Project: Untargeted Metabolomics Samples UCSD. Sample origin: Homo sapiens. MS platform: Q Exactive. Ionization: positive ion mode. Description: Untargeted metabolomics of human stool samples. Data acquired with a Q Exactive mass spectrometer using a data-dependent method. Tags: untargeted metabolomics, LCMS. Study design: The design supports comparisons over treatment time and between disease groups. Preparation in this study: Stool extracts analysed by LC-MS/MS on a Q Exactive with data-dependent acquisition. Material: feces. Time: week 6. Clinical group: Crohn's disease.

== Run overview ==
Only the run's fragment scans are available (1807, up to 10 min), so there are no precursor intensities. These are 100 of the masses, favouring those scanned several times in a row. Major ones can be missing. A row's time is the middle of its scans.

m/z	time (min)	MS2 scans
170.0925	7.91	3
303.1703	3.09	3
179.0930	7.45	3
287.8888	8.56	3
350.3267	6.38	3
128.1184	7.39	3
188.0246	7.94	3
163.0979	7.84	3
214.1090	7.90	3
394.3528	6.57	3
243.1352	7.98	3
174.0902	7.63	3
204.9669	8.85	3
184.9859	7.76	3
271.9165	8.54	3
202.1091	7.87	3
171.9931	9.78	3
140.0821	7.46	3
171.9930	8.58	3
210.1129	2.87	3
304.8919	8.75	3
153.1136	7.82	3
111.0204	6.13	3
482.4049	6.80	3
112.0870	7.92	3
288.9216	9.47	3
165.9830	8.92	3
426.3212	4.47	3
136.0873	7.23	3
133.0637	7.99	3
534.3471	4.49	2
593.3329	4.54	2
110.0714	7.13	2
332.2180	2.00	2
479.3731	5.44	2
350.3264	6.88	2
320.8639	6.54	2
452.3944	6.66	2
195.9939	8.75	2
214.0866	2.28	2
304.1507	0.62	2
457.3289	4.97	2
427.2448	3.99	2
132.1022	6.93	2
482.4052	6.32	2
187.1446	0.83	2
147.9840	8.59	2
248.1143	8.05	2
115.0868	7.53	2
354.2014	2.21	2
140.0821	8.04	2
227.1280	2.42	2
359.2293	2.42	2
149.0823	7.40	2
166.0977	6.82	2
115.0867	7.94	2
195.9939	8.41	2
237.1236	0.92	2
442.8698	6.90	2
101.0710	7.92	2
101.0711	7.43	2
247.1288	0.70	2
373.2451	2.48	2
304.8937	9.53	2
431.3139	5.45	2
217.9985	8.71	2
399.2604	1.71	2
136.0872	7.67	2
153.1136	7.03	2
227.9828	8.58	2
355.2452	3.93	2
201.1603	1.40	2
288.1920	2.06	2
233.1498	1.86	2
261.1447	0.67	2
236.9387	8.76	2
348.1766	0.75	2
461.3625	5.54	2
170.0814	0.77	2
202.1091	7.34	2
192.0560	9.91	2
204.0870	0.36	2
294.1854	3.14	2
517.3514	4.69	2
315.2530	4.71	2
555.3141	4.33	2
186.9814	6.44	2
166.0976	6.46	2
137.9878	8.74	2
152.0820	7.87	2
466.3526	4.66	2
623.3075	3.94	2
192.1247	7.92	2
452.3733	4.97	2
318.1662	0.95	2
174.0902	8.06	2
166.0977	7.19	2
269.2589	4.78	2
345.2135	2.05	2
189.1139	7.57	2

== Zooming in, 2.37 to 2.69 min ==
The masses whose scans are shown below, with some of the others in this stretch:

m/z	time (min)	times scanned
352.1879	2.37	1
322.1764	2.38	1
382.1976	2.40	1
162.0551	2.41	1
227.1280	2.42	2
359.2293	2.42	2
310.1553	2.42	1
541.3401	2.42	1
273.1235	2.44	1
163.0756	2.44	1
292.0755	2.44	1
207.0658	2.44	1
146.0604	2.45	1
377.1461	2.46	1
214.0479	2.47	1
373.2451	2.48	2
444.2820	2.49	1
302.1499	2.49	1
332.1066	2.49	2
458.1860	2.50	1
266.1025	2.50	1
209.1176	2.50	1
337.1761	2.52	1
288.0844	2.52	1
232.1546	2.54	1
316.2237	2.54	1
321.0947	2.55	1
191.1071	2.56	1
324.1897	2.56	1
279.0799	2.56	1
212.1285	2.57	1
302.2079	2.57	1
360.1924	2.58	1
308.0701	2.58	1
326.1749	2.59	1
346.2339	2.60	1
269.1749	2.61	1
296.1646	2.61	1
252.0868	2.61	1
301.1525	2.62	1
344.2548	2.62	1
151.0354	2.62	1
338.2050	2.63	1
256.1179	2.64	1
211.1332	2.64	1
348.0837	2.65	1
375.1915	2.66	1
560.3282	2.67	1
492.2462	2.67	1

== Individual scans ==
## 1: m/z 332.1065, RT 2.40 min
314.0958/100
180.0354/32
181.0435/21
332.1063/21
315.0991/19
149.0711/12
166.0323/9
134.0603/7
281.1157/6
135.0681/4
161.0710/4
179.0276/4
Likely formula C16H17N3O3S ([M+H]+, ion C16H18N3O3S+). Likely class: Benzimidazoles.
Structure candidates for C16H17N3O3S [M+H]+, most likely first:
COc1ccc2nc(SCc3[nH]cc(C)c(=O)c3CO)[nH]c2c1 (in silico) 0.16
COc1ccc2nc(S(=O)Cc3[nH]cc(C)c(=O)c3C)[nH]c2c1 0.05
other 0.79
Peak assignments:
332.1063 = C16H18N3O3S+ precursor
314.0958 = C16H16N3O2S+ (H2O lost)
181.0435 = C8H9N2OS+
180.0354 = C8H8N2OS+•
166.0323 = C8H8NOS+
149.0711 = C8H9N2O+
134.0603 = C8H8NO+

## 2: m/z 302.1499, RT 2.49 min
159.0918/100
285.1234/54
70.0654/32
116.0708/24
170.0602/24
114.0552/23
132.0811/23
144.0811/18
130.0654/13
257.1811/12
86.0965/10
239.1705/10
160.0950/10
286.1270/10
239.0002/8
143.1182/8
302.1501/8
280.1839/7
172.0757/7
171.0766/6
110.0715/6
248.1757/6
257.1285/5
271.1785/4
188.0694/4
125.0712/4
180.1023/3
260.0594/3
[M+H]+ of C16H19N3O3; a weak lead is trp-pro, NC(Cc1c[nH]c2ccccc12)C(=O)N1CCCC1C(=O)O or something close to it. Likely class: Carboxylic acids and derivatives.
Peak assignments:
302.1501 = C16H20N3O3+ precursor
285.1234 = C16H17N2O3+ (NH3 lost)
257.1285 = C15H17N2O2+ (CH3NO lost)
172.0757 = C11H10NO+
171.0766 = C7H11N2O3+
170.0602 = C11H8NO+
159.0918 = C10H11N2+
144.0811 = C10H10N+
143.1182 = C7H15N2O+
132.0811 = C9H10N+
130.0654 = C9H8N+
116.0708 = C5H10NO2+
114.0552 = C5H8NO2+
110.0715 = C5H8N3+
86.0965 = C5H12N+
70.0654 = C4H8N+

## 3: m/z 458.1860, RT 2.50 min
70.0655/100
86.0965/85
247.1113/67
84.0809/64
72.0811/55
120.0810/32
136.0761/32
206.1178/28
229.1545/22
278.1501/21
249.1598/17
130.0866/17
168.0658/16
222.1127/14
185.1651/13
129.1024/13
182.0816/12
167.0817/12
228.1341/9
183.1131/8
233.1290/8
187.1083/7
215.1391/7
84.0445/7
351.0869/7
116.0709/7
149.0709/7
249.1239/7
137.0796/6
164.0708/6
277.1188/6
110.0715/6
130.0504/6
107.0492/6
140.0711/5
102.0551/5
Ranked ion formulas (unconfirmed): C22H28N5O4S+, score 0.58. If right, neutral C22H27N5O4S, [M+H]+. Under C22H28N5O4S+: assigned product ions: 278.1501 C14H20N3O3+, 277.1188 C14H17N2O4+, 249.1598 C14H21N2O2+, 249.1239 C13H17N2O3+, 233.1290 C13H17N2O2+, 229.1545 C11H21N2O3+, 228.1341 C10H18N3O3+, 222.1127 C12H16NO3+, 215.1391 C10H19N2O3+, 206.1178 C12H16NO2+, 187.1083 C8H15N2O3+, 185.1651 C10H21N2O+, 183.1131 C9H15N2O2+, 182.0816 C9H12NO3+, 168.0658 C8H10NO3+, 167.0817 C8H11N2O2+, 164.0708 C9H10NO2+, 149.0709 C8H9N2O+, 140.0711 C7H10NO2+, 136.0761 C8H10NO+, 130.0866 C6H12NO2+, 130.0504 C5H8NO3+, 129.1024 C6H13N2O+, 120.0810 C8H10N+, 116.0709 C5H10NO2+, 110.0715 C5H8N3+, 107.0492 C7H7O+, 102.0551 C4H8NO2+, 86.0965 C5H12N+, 84.0809 C5H10N+, 84.0445 C4H6NO+, 72.0811 C4H10N+, 70.0655 C4H8N+.

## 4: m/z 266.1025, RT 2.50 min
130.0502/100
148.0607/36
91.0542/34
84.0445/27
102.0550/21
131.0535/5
N-Phenylacetylglutamic acid, C13H15NO5, [M+H]+, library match (level 2). SMILES O=C(O)CCC(NC(=O)Cc1ccccc1)C(=O)O Isomers are not excluded. (Organic acids and derivatives > Carboxylic acids and derivatives).
Peak assignments:
148.0607 = C5H10NO4+ (piece *NC(CCC(=O)O)C(=O)O)
130.0502 = C5H8NO3+
102.0550 = C4H8NO2+
91.0542 = C7H7+ benzyl/tropylium
84.0445 = C4H6NO+

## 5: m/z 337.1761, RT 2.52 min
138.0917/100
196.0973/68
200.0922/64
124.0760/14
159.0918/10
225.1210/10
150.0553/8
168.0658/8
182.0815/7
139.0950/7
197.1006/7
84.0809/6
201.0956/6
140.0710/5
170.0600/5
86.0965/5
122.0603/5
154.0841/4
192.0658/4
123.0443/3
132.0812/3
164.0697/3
Likely formula C17H24N2O5 ([M+H]+, ion C17H25N2O5+). Likely class: Carboxylic acids and derivatives. This scan alone may not settle the call.
Structure candidates for C17H24N2O5 [M+H]+, most likely first:
CCC(C)C(NCC(=O)O)C(=O)NC(Cc1ccccc1)C(=O)O (in silico) 0.13
other 0.87
Peak assignments:
200.0922 = C9H14NO4+
196.0973 = C10H14NO3+
192.0658 = C10H10NO3+
182.0815 = C9H12NO3+
170.0600 = C11H8NO+
168.0658 = C8H10NO3+
159.0918 = C10H11N2+
150.0553 = C8H8NO2+
140.0710 = C7H10NO2+
138.0917 = C8H12NO+
124.0760 = C7H10NO+
122.0603 = C7H8NO+
86.0965 = C5H12N+
84.0809 = C5H10N+

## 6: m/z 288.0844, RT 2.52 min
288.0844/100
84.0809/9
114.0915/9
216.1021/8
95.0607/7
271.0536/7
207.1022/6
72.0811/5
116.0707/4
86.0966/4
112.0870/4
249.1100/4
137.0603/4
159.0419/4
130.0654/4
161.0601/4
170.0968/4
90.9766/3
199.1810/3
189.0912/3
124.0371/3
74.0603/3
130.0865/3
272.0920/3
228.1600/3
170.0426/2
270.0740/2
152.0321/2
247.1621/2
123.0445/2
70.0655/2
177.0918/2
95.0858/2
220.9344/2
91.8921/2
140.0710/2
Elutes with scan 4, and together they fit one molecule, C13H15NO5, as [M+H]+ there and [M+Na]+ here. So this ion is probably C13H15NNaO5+.
Peak assignments:
288.0844 = C13H15NNaO5+ precursor
270.0740 = C13H13NNaO4+ (H2O lost)
207.1022 = C12H15O3+ (CNNaO2 lost)
189.0912 = C12H13O2+ (CH2NNaO3 lost)
177.0918 = C11H13O2+
170.0968 = C12H12N+
170.0426 = C5H9NNaO4+
161.0601 = C10H9O2+
159.0419 = C8H8NaO2+
152.0321 = C5H7NNaO3+
140.0710 = C7H10NO2+
137.0603 = C8H9O2+
130.0865 = C6H12NO2+
130.0654 = C9H8N+
124.0371 = C4H7NNaO2+
123.0445 = C7H7O2+
116.0707 = C5H10NO2+
114.0915 = C6H12NO+
95.0858 = C7H11+
86.0966 = C5H12N+
84.0809 = C5H10N+
74.0603 = C3H8NO+
72.0811 = C4H10N+
70.0655 = C4H8N+

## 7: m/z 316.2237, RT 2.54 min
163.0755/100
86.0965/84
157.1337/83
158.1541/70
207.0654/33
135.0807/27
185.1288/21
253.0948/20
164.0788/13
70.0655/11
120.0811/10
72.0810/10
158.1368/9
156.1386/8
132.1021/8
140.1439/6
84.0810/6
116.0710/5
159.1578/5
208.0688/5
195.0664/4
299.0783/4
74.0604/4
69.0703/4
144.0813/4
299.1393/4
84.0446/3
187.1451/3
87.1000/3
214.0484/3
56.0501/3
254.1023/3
Likely formula C15H29N3O4 ([M+H]+, ion C15H30N3O4+). This scan alone may not settle the call.
Peak assignments:
185.1288 = C9H17N2O2+
163.0755 = C10H11O2+
158.1541 = C9H20NO+
157.1337 = C8H17N2O+
156.1386 = C9H18NO+
140.1439 = C9H18N+
135.0807 = C9H11O+
132.1021 = C6H14NO2+
120.0811 = C8H10N+
116.0710 = C5H10NO2+
86.0965 = C5H12N+
84.0810 = C5H10N+
74.0604 = C3H8NO+
72.0810 = C4H10N+
70.0655 = C4H8N+
69.0703 = C5H9+

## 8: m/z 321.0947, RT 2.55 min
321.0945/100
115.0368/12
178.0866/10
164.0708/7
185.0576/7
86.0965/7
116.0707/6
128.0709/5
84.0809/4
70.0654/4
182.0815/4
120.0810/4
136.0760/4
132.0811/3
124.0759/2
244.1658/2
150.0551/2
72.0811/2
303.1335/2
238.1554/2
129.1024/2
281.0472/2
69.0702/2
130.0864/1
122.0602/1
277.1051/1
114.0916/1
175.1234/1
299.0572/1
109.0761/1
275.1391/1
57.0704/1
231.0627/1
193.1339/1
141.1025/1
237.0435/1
Precursor loses CO2 to 277.1051. Fragments with one fitting formula: 141.1025 C7H13N2O+, 136.0760 C8H10NO+, 132.0811 C9H10N+, 130.0864 C6H12NO2+, 129.1024 C6H13N2O+, 128.0709 C6H10NO2+, 124.0759 C7H10NO+, 122.0602 C7H8NO+, 120.0810 C8H10N+, 116.0707 C5H10NO2+, 114.0916 C6H12NO+, 109.0761 C6H9N2+, 86.0965 C5H12N+, 84.0809 C5H10N+, 72.0811 C4H10N+, 70.0654 C4H8N+, 69.0702 C5H9+, 57.0704 C4H9+. Possible markers: 136.0760 (tyrosine immonium), 120.0810 (phenylalanine immonium), 86.0965 (leucine or isoleucine immonium). Ranked ion formulas (unconfirmed): C12H13N6O5+, score 0.17.

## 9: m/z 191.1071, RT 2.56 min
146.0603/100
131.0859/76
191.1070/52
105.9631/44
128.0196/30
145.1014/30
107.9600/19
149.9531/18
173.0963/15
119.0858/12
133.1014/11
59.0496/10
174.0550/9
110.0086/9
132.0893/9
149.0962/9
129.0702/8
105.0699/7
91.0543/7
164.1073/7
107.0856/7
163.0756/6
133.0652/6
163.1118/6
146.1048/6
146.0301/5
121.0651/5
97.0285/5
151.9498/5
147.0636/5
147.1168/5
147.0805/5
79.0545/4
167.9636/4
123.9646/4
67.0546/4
Tentative composition C12H15O2+. May be an in-source fragment. Some main peaks are unassigned, so the spectrum may be mixed.

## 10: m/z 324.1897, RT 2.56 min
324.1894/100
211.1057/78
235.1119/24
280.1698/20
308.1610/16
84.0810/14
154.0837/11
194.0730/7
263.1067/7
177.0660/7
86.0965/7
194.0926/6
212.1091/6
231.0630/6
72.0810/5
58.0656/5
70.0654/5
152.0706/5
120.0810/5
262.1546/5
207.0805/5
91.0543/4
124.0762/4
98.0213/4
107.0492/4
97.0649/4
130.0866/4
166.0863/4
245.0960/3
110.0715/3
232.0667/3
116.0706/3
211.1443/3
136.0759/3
Likely formula C14H27N3O4 ([M+Na]+, ion C14H27N3NaO4+). This scan alone may not settle the call.
Peak assignments:
324.1894 = C14H27N3NaO4+ precursor
211.1057 = C8H16N2NaO3+
177.0660 = C9H9N2O2+
166.0863 = C9H12NO2+
154.0837 = C6H13NNaO2+
152.0706 = C8H10NO2+
130.0866 = C6H12NO2+
124.0762 = C7H10NO+
120.0810 = C8H10N+
110.0715 = C5H8N3+
107.0492 = C7H7O+
98.0213 = C2H5NNaO2+
97.0649 = C6H9O+
91.0543 = C7H7+
86.0965 = C5H12N+
84.0810 = C5H10N+
72.0810 = C4H10N+
70.0654 = C4H8N+
58.0656 = C3H8N+

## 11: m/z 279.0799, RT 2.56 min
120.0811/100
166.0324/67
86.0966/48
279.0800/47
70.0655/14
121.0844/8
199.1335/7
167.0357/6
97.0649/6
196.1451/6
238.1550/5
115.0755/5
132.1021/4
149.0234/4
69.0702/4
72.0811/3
Likely formula C13H14N2O3S ([M+H]+, ion C13H15N2O3S+).
Peak assignments:
279.0800 = C13H15N2O3S+ precursor
166.0324 = C8H8NOS+
120.0811 = C8H10N+
115.0755 = C6H11O2+
97.0649 = C6H9O+
70.0655 = C4H8N+

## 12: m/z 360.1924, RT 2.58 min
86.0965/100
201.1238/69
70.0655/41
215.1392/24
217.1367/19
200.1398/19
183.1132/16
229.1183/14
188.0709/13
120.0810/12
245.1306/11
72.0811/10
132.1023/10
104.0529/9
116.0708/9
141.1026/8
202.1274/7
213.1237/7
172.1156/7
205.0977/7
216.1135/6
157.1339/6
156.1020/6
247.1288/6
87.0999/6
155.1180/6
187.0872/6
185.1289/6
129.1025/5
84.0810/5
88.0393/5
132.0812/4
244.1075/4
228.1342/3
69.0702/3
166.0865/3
[M+H]+ of C19H25N3O4; a weak lead is Phe-Pro-Pro, NC(Cc1ccccc1)C(=O)N1CCCC1C(=O)N1CCCC1C(=O)O or something close to it. Likely class: Polypeptides.
Peak assignments:
244.1075 = C13H14N3O2+
229.1183 = C10H17N2O4+
216.1135 = C12H14N3O+
215.1392 = C10H19N2O3+
213.1237 = C10H17N2O3+
205.0977 = C11H13N2O2+
201.1238 = C9H17N2O3+
200.1398 = C9H18N3O2+
188.0709 = C11H10NO2+
187.0872 = C11H11N2O+
185.1289 = C9H17N2O2+
183.1132 = C9H15N2O2+
157.1339 = C8H17N2O+
156.1020 = C8H14NO2+
155.1180 = C8H15N2O+
141.1026 = C7H13N2O+
132.1023 = C6H14NO2+
132.0812 = C9H10N+
129.1025 = C6H13N2O+
120.0810 = C8H10N+
116.0708 = C5H10NO2+
88.0393 = C3H6NO2+
86.0965 = C5H12N+
84.0810 = C5H10N+
72.0811 = C4H10N+
70.0655 = C4H8N+

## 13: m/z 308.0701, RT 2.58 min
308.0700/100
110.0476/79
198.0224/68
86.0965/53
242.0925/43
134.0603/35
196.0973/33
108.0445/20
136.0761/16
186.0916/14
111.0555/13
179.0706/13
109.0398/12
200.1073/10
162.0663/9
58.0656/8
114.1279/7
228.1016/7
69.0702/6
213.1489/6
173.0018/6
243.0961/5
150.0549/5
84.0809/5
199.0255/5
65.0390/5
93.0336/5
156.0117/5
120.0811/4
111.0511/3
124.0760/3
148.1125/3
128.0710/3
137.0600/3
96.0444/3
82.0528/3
[M+H]+ of C13H13N3O4S; best candidate, uncertain: N-[4-[(3-hydroxy-2-pyridinyl)sulfamoyl]phenyl]acetamide, CC(=O)Nc1ccc(S(=O)(=O)Nc2ncccc2O)cc1. Likely class: Benzene and substituted derivatives.
Structure candidates for C13H13N3O4S [M+H]+, most likely first:
N-[4-[(3-hydroxy-2-pyridinyl)sulfamoyl]phenyl]acetamide, CC(=O)Nc1ccc(S(=O)(=O)Nc2ncccc2O)cc1 0.59
N-[4-[(5-hydroxy-2-pyridinyl)sulfamoyl]phenyl]acetamide, CC(=O)Nc1ccc(S(=O)(=O)Nc2ccc(O)cn2)cc1 0.08
other 0.33
Peak assignments:
308.0700 = C13H14N3O4S+ precursor
242.0925 = C13H12N3O2+ (H2O2S lost)
198.0224 = C8H8NO3S+
186.0916 = C12H12NO+
179.0706 = C10H11O3+
173.0018 = C5H5N2O3S+
162.0663 = C8H8N3O+
156.0117 = C6H6NO2S+
150.0549 = C8H8NO2+
148.1125 = C10H14N+
137.0600 = C8H9O2+
136.0761 = C8H10NO+
134.0603 = C8H8NO+
128.0710 = C6H10NO2+
124.0760 = C7H10NO+
120.0811 = C8H10N+
111.0555 = C5H7N2O+
110.0476 = C5H6N2O+•
109.0398 = C5H5N2O+
108.0445 = C6H6NO+
96.0444 = C5H6NO+
93.0336 = C6H5O+
84.0809 = C5H10N+
69.0702 = C5H9+
65.0390 = C5H5+
58.0656 = C3H8N+

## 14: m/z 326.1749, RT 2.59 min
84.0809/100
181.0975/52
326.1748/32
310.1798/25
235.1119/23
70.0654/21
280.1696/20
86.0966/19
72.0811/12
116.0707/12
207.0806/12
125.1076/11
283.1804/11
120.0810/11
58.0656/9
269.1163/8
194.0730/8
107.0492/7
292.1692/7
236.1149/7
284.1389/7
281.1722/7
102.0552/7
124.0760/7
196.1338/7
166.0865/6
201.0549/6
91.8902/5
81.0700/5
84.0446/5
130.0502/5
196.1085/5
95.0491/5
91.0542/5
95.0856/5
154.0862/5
Tentative composition C20H24NO3+.
Peak assignments:
326.1748 = C20H24NO3+ precursor
280.1696 = C19H22NO+ (CH2O2 lost)
235.1119 = C17H15O+ (C3H9NO2 lost)
207.0806 = C15H11O+
201.0549 = C12H9O3+
196.1338 = C11H18NO2+
166.0865 = C9H12NO2+
154.0862 = C8H12NO2+
130.0502 = C5H8NO3+
124.0760 = C7H10NO+
120.0810 = C8H10N+
116.0707 = C5H10NO2+
107.0492 = C7H7O+
102.0552 = C4H8NO2+
95.0856 = C7H11+
95.0491 = C6H7O+
91.0542 = C7H7+
86.0966 = C5H12N+
84.0809 = C5H10N+
84.0446 = C4H6NO+
81.0700 = C6H9+
72.0811 = C4H10N+
70.0654 = C4H8N+
58.0656 = C3H8N+

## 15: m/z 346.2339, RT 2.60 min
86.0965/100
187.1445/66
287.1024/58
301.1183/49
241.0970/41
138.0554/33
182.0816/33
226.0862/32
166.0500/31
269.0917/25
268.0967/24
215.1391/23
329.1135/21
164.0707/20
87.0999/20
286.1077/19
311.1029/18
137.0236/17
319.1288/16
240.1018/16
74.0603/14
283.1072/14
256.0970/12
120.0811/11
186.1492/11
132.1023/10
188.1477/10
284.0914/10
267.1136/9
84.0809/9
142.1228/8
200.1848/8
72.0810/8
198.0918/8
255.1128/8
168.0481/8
Likely formula C16H31N3O5 ([M+H]+, ion C16H32N3O5+).
Peak assignments:
215.1391 = C10H19N2O3+
187.1445 = C9H19N2O2+
186.1492 = C10H20NO2+
182.0816 = C9H12NO3+
166.0500 = C8H8NO3+
164.0707 = C9H10NO2+
142.1228 = C8H16NO+
138.0554 = C7H8NO2+
137.0236 = C7H5O3+
132.1023 = C6H14NO2+
120.0811 = C8H10N+
86.0965 = C5H12N+
84.0809 = C5H10N+
74.0603 = C3H8NO+
72.0810 = C4H10N+

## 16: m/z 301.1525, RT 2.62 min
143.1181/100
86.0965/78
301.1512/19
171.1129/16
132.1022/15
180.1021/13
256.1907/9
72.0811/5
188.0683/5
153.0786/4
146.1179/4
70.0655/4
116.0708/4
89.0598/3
Tentative composition C15H22N2NaO3+. Likely class: Carboxylic acids and derivatives. This scan alone may not settle the call.
Peak assignments:
301.1512 = C15H22N2NaO3+ precursor
188.0683 = C9H11NNaO2+
180.1021 = C10H14NO2+
171.1129 = C8H15N2O2+
146.1179 = C7H16NO2+
143.1181 = C7H15N2O+
132.1022 = C6H14NO2+
86.0965 = C5H12N+
72.0811 = C4H10N+

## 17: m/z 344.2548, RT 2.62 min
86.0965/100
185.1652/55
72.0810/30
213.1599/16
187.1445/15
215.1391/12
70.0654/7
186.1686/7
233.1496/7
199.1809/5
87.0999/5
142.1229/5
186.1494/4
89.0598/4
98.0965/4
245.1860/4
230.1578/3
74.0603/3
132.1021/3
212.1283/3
Likely formula C17H33N3O4 ([M+H]+, ion C17H34N3O4+). Likely class: Polypeptides.
Structure candidates for C17H33N3O4 [M+H]+, most likely first:
Val-Ile-Ile, CCC(C)C(NC(=O)C(NC(=O)C(N)C(C)C)C(C)CC)C(=O)O 0.06
Val-Ile-Leu, CCC(C)C(NC(=O)C(N)C(C)C)C(=O)NC(CC(C)C)C(=O)O 0.04
Val-Leu-Ile, CCC(C)C(NC(=O)C(CC(C)C)NC(=O)C(N)C(C)C)C(=O)O 0.03
other 0.87
Peak assignments:
233.1496 = C10H21N2O4+
215.1391 = C10H19N2O3+
213.1599 = C11H21N2O2+
199.1809 = C11H23N2O+
187.1445 = C9H19N2O2+
185.1652 = C10H21N2O+
142.1229 = C8H16NO+
86.0965 = C5H12N+
72.0810 = C4H10N+
70.0654 = C4H8N+

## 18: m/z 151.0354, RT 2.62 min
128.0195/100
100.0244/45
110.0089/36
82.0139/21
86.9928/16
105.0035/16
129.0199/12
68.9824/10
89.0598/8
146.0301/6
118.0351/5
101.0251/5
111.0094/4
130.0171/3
Probably not a sample metabolite as such: magnesium adduct ion, MgC5H7N2O2+.

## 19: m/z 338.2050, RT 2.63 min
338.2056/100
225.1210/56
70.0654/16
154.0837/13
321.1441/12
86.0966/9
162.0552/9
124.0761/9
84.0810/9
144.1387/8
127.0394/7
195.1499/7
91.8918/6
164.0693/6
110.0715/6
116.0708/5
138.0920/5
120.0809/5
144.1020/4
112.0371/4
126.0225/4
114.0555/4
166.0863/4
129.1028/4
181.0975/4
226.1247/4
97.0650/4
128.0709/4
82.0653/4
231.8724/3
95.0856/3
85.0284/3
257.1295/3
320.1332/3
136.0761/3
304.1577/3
Likely formula C15H29N3O4 ([M+Na]+, ion C15H29N3NaO4+). This scan alone may not settle the call.
Peak assignments:
338.2056 = C15H29N3NaO4+ precursor
225.1210 = C9H18N2NaO3+
195.1499 = C11H19N2O+
181.0975 = C9H13N2O2+
166.0863 = C9H12NO2+
164.0693 = C7H11NNaO2+
162.0552 = C9H8NO2+
154.0837 = C6H13NNaO2+
144.1387 = C8H18NO+
144.1020 = C7H14NO2+
138.0920 = C8H12NO+
136.0761 = C8H10NO+
129.1028 = C6H13N2O+
128.0709 = C6H10NO2+
127.0394 = C6H7O3+
124.0761 = C7H10NO+
120.0809 = C8H10N+
116.0708 = C5H10NO2+
114.0555 = C5H8NO2+
112.0371 = C3H7NNaO2+
110.0715 = C5H8N3+
97.0650 = C6H9O+
95.0856 = C7H11+
86.0966 = C5H12N+
85.0284 = C4H5O2+
84.0810 = C5H10N+
82.0653 = C5H8N+
70.0654 = C4H8N+

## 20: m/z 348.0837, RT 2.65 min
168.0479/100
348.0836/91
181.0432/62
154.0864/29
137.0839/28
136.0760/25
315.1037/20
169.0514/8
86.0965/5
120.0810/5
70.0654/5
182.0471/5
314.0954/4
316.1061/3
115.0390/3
Ranked ion formulas (unconfirmed): C16H18N3O2S2+, score 0.85. If right, neutral C16H17N3O2S2, [M+H]+. Under C16H18N3O2S2+: assigned product ions: 181.0432 C8H9N2OS+, 168.0479 C8H10NOS+, 154.0864 C8H12NO2+, 136.0760 C8H10NO+, 120.0810 C8H10N+, 86.0965 C5H12N+, 70.0654 C4H8N+.

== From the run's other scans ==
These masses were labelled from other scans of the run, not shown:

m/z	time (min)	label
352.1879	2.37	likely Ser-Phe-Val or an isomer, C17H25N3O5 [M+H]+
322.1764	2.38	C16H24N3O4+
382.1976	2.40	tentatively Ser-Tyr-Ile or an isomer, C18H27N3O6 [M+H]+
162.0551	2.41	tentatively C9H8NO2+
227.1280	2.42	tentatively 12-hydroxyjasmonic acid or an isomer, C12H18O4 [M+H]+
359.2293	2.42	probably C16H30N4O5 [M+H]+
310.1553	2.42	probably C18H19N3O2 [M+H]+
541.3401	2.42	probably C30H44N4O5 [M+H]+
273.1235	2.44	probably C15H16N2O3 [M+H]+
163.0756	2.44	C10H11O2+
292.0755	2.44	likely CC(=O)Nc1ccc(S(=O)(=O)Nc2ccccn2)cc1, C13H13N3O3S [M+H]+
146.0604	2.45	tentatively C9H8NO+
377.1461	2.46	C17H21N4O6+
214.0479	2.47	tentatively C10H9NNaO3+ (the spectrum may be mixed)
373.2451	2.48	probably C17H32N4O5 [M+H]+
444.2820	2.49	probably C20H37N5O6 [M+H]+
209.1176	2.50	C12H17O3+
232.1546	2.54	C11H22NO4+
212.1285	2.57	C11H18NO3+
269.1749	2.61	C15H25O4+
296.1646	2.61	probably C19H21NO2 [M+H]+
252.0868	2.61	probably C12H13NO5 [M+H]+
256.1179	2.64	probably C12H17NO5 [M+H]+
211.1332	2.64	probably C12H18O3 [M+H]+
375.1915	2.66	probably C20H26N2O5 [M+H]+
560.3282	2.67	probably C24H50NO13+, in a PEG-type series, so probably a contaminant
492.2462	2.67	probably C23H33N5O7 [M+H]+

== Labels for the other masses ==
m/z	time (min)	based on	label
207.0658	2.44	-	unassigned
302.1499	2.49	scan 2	tentatively trp-pro or an isomer, C16H19N3O3 [M+H]+
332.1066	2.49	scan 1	probably C16H17N3O3S [M+H]+
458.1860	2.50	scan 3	unassigned
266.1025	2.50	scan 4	putatively N-Phenylacetylglutamic acid, C13H15NO5 [M+H]+
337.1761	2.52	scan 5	probably C17H24N2O5 [M+H]+
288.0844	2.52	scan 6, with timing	probably [M+Na]+ of the molecule that gives 266.1025 (putatively N-Phenylacetylglutamic acid)
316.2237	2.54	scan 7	probably C15H29N3O4 [M+H]+
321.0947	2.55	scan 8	unassigned
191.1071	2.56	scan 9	tentatively C12H15O2+ (the spectrum may be mixed)
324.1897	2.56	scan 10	probably C14H27N3O4 [M+Na]+
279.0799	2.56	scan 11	probably C13H14N2O3S [M+H]+
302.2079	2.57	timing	probably [M+H]+ of the molecule that gives 324.1897 (C14H27N3O4)
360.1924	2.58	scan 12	tentatively Phe-Pro-Pro or an isomer, C19H25N3O4 [M+H]+
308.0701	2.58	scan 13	tentatively N-[4-[(3-hydroxy-2-pyridinyl)sulfamoyl]phenyl]acetamide, C13H13N3O4S [M+H]+
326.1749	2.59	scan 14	tentatively C20H24NO3+
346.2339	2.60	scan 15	probably C16H31N3O5 [M+H]+
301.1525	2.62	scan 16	tentatively C15H22N2NaO3+
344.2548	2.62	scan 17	probably C17H33N3O4 [M+H]+
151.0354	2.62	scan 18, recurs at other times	probably a magnesium adduct ion (perhaps background, or a peak's tail)
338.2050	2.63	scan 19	probably C15H29N3O4 [M+Na]+
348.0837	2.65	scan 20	unassigned

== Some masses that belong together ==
- At 2.50 min, 2 masses probably come from one molecule, putatively N-Phenylacetylglutamic acid (C13H15NO5): 266.1025 [M+H]+ and 288.0844 [M+Na]+.
- At 2.56 min, 2 masses probably come from one molecule, C14H27N3O4: 324.1897 [M+Na]+ and 302.2079 [M+H]+.